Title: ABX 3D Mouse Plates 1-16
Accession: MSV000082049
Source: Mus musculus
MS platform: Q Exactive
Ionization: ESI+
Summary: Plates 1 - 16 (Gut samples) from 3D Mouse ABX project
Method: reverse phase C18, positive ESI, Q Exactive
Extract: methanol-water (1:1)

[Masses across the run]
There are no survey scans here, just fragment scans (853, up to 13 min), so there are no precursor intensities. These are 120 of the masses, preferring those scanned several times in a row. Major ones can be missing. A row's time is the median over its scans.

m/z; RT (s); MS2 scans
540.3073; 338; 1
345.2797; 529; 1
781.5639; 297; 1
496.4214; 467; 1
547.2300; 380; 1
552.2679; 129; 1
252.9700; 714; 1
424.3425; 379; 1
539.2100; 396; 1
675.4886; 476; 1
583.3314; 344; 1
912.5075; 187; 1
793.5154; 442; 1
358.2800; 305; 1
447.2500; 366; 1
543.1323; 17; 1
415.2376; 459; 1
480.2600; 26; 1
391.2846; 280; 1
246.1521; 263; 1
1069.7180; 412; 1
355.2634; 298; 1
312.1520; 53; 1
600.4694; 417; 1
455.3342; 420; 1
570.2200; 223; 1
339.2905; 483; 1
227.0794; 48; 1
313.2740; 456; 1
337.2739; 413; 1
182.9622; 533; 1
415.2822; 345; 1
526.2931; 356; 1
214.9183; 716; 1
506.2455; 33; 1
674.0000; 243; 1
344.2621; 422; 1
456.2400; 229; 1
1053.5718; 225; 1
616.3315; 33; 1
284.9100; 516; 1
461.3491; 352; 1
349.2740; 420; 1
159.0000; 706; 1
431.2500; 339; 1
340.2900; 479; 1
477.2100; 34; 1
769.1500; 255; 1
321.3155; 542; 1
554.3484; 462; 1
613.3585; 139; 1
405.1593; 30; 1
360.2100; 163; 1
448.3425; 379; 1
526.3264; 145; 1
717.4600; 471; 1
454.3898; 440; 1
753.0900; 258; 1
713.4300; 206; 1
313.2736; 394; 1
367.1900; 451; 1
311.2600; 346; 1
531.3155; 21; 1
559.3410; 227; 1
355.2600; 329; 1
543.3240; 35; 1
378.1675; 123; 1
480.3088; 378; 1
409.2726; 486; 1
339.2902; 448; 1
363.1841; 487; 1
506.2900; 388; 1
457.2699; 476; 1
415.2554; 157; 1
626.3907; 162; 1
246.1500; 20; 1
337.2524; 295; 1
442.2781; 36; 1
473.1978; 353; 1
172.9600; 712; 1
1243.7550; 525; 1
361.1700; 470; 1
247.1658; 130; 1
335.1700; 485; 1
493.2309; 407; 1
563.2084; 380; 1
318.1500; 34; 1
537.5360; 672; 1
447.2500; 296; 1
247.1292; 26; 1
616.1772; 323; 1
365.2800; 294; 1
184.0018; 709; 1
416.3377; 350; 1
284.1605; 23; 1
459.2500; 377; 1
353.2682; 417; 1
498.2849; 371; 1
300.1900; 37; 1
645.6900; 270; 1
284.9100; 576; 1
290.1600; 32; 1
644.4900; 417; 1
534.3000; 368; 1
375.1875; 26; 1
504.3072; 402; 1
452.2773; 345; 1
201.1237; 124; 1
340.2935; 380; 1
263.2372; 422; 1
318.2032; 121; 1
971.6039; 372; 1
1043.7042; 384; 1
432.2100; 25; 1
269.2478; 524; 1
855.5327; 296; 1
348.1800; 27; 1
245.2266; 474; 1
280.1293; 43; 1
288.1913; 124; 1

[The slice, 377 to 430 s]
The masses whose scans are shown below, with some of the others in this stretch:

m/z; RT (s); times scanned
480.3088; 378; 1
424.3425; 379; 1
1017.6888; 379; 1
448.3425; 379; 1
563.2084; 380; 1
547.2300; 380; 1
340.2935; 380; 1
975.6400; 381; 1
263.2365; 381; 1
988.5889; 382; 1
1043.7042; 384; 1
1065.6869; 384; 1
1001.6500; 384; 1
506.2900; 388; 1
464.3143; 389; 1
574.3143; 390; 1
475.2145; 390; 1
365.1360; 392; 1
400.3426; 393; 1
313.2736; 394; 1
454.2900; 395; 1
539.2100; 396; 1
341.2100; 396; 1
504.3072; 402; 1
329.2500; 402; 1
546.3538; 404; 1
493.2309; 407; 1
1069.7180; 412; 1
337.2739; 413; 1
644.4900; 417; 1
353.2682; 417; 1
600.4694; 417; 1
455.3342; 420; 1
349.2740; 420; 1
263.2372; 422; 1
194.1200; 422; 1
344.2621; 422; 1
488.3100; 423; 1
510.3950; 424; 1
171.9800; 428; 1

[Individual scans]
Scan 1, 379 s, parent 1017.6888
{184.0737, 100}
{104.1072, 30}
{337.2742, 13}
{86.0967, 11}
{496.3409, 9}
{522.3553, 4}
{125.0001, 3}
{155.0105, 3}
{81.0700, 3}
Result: Small ions: 104.1072 C5H14NO+, 86.0967 C5H12N+.

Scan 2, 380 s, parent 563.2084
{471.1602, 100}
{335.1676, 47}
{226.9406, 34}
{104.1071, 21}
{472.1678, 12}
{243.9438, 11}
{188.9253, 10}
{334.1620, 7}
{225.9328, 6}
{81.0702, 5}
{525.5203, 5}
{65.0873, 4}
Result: Small ions: 104.1071 C5H14NO+, 81.0702 C6H9+.

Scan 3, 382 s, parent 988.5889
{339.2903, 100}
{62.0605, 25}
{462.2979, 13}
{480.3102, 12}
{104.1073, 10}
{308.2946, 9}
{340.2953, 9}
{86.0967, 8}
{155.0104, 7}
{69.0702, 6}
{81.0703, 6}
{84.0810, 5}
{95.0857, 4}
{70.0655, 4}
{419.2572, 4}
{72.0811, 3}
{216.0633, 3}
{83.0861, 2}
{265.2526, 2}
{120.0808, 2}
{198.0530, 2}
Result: Small ions: 104.1073 C5H14NO+, 86.0967 C5H12N+, 84.0810 C5H10N+, 81.0703 C6H9+, 69.0702 C5H9+, 62.0605 C2H8NO+.

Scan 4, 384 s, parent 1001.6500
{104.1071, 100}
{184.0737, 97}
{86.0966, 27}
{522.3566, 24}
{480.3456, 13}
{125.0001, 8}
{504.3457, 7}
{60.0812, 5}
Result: Small ions: 104.1071 C5H14NO+, 86.0966 C5H12N+, 60.0812 C3H10N+.

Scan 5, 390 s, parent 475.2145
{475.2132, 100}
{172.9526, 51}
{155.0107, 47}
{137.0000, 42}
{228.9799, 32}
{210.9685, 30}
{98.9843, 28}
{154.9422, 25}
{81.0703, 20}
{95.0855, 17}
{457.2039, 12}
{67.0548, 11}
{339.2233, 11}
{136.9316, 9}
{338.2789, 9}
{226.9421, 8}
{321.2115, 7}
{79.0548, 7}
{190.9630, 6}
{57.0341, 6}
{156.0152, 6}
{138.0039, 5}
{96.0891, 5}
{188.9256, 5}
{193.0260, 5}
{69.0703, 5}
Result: Mass differences fit H2O to 457.2039. Small ions: 95.0855 C7H11+, 81.0703 C6H9+, 79.0548 C6H7+, 69.0703 C5H9+, 67.0548 C5H7+, 57.0341 C3H5O+.

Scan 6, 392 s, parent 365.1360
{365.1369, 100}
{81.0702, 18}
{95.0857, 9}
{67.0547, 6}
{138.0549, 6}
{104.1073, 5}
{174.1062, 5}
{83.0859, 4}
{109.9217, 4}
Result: Tentative composition C20H22NaO5+. This scan alone may not settle the call.
Peak assignments: 365.1369 C20H22NaO5+ (precursor); 95.0857 C7H11+; 83.0859 C6H11+; 81.0702 C6H9+; 67.0547 C5H7+

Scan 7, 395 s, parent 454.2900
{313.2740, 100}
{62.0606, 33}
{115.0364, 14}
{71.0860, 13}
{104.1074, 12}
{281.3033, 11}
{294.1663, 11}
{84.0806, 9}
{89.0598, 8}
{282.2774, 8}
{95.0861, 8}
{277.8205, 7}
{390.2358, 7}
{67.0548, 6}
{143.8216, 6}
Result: Small ions: 104.1074 C5H14NO+, 95.0861 C7H11+, 89.0598 C4H9O2+, 84.0806 C5H10N+, 71.0860 C5H11+, 67.0548 C5H7+, 62.0606 C2H8NO+.

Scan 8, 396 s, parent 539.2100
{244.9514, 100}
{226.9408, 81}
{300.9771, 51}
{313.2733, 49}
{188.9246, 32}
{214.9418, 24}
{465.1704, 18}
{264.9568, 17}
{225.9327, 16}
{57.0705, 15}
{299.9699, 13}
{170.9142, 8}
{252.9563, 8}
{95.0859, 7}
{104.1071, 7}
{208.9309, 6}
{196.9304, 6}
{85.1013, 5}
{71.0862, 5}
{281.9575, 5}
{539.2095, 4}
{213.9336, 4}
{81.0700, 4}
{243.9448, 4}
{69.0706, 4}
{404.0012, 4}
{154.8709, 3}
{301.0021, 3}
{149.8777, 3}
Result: Small ions: 104.1071 C5H14NO+, 95.0859 C7H11+, 85.1013 C6H13+, 57.0705 C4H9+.

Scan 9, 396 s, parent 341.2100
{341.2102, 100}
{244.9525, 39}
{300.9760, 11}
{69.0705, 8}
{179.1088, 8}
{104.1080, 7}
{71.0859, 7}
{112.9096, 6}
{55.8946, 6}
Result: Tentative composition C20H30NaO3+. This scan alone may not settle the call.

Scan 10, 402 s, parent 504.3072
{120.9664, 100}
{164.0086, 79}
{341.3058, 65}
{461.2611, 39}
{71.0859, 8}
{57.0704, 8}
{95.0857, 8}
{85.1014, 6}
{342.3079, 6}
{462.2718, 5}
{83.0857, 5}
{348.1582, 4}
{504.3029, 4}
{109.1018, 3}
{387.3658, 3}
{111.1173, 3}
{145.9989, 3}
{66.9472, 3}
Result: Ion formula C23H48NNaO7P+; adduct and structure open.
Peak assignments: 504.3029 C23H48NNaO7P+ (precursor); 341.3058 C21H41O3+; 164.0086 C2H8NNaO4P+; 95.0857 C7H11+; 85.1014 C6H13+; 83.0857 C6H11+; 71.0859 C5H11+; 57.0704 C4H9+

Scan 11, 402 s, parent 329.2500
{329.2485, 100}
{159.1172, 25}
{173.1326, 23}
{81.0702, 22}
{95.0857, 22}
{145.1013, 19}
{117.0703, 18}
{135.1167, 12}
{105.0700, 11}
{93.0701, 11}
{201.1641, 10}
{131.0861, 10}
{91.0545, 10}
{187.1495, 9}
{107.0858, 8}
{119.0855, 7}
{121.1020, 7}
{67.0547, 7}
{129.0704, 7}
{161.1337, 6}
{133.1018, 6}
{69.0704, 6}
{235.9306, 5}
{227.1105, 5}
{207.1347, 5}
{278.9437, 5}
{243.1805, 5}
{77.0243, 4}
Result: Probably FA 22:5;O, C22H34O3, as [M+H-H2O]+.
Peak assignments: 329.2485 C22H33O2+ (precursor); 201.1641 C15H21+; 187.1495 C14H19+; 173.1326 C13H17+; 161.1337 C12H17+; 159.1172 C12H15+; 145.1013 C11H13+; 135.1167 C10H15+; 133.1018 C10H13+; 131.0861 C10H11+; 129.0704 C10H9+; 121.1020 C9H13+; 119.0855 C9H11+; 117.0703 C9H9+; 107.0858 C8H11+; 105.0700 C8H9+; 95.0857 C7H11+; 93.0701 C7H9+; 91.0545 C7H7+; 81.0702 C6H9+; 69.0704 C5H9+; 67.0547 C5H7+

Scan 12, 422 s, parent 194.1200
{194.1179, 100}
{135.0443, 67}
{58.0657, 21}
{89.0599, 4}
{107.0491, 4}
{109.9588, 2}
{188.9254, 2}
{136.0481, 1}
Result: Likely formula C11H15NO2 ([M+H]+, ion C11H16NO2+).
Candidates for C11H15NO2 [M+H]+, with the chance of each: Butyl 4-aminobenzoate, CCCCOC(=O)c1ccc(N)cc1 0.30; pentyl pyridine-4-carboxylate, CCCCCOC(=O)c1ccncc1 0.07; not listed 0.63
Peak assignments: 194.1179 C11H16NO2+ (precursor); 135.0443 C8H7O2+ (C3H9N lost); 107.0491 C7H7O+ (C4H9NO lost); 58.0657 C3H8N+

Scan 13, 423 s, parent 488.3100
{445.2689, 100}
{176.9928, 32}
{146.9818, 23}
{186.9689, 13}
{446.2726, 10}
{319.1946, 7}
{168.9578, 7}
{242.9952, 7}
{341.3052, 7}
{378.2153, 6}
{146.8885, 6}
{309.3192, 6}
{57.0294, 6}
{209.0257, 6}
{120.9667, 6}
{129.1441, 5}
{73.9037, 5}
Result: Tentative composition C23H48NNaO6P+. This scan alone may not settle the call.
Peak assignments: 445.2689 C21H43NaO6P+ (C2H5N lost); 341.3052 C21H41O3+; 176.9928 C3H7NaO5P+; 146.9818 C2H5NaO4P+

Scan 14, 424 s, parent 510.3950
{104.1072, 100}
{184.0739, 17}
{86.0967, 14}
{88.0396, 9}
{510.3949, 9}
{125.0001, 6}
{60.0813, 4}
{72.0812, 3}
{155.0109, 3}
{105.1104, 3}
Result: Likely formula C26H56NO6P ([M+H]+, ion C26H57NO6P+).
Peak assignments: 510.3949 C26H57NO6P+ (precursor); 184.0739 C5H15NO4P+; 125.0001 C2H6O4P+; 104.1072 C5H14NO+; 88.0396 C3H6NO2+; 86.0967 C5H12N+

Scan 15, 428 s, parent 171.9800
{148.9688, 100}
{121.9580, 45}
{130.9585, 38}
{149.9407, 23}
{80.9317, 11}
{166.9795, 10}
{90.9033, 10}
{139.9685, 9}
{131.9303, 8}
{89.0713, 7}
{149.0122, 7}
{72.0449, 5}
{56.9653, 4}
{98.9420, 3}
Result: Reads as inorganic or metal-containing ion.

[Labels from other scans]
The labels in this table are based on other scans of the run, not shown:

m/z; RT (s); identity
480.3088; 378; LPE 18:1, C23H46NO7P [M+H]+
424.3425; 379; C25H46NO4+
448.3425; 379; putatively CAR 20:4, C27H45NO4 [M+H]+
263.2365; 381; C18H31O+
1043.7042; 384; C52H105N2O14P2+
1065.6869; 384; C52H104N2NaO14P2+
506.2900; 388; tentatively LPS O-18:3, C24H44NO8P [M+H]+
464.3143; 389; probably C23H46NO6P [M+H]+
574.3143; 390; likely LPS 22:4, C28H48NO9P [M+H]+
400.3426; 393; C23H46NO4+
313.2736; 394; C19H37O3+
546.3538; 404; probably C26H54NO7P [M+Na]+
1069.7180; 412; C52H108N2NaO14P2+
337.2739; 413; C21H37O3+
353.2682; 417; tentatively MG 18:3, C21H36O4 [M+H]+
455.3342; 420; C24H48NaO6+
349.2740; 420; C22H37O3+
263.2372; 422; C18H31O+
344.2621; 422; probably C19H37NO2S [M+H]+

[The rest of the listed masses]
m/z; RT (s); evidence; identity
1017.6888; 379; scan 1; unlabelled
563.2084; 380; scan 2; unlabelled
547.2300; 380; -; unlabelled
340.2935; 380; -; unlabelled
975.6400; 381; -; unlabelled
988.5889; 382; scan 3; unlabelled
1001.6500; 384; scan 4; unlabelled
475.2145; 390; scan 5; unlabelled
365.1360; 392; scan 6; tentatively C20H22NaO5+
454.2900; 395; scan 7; unlabelled
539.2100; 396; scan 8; unlabelled
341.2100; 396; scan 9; tentatively C20H30NaO3+
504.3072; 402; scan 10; C23H48NNaO7P+
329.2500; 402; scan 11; likely FA 22:5;O, C22H34O3 [M+H-H2O]+
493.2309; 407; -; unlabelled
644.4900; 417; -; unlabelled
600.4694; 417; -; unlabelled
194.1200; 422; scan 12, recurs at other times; probably C11H15NO2 [M+H]+ (perhaps background, or a peak's tail)
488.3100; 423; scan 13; tentatively C23H48NNaO6P+
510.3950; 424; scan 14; probably C26H56NO6P [M+H]+
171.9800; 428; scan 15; probably an inorganic or metal-containing ion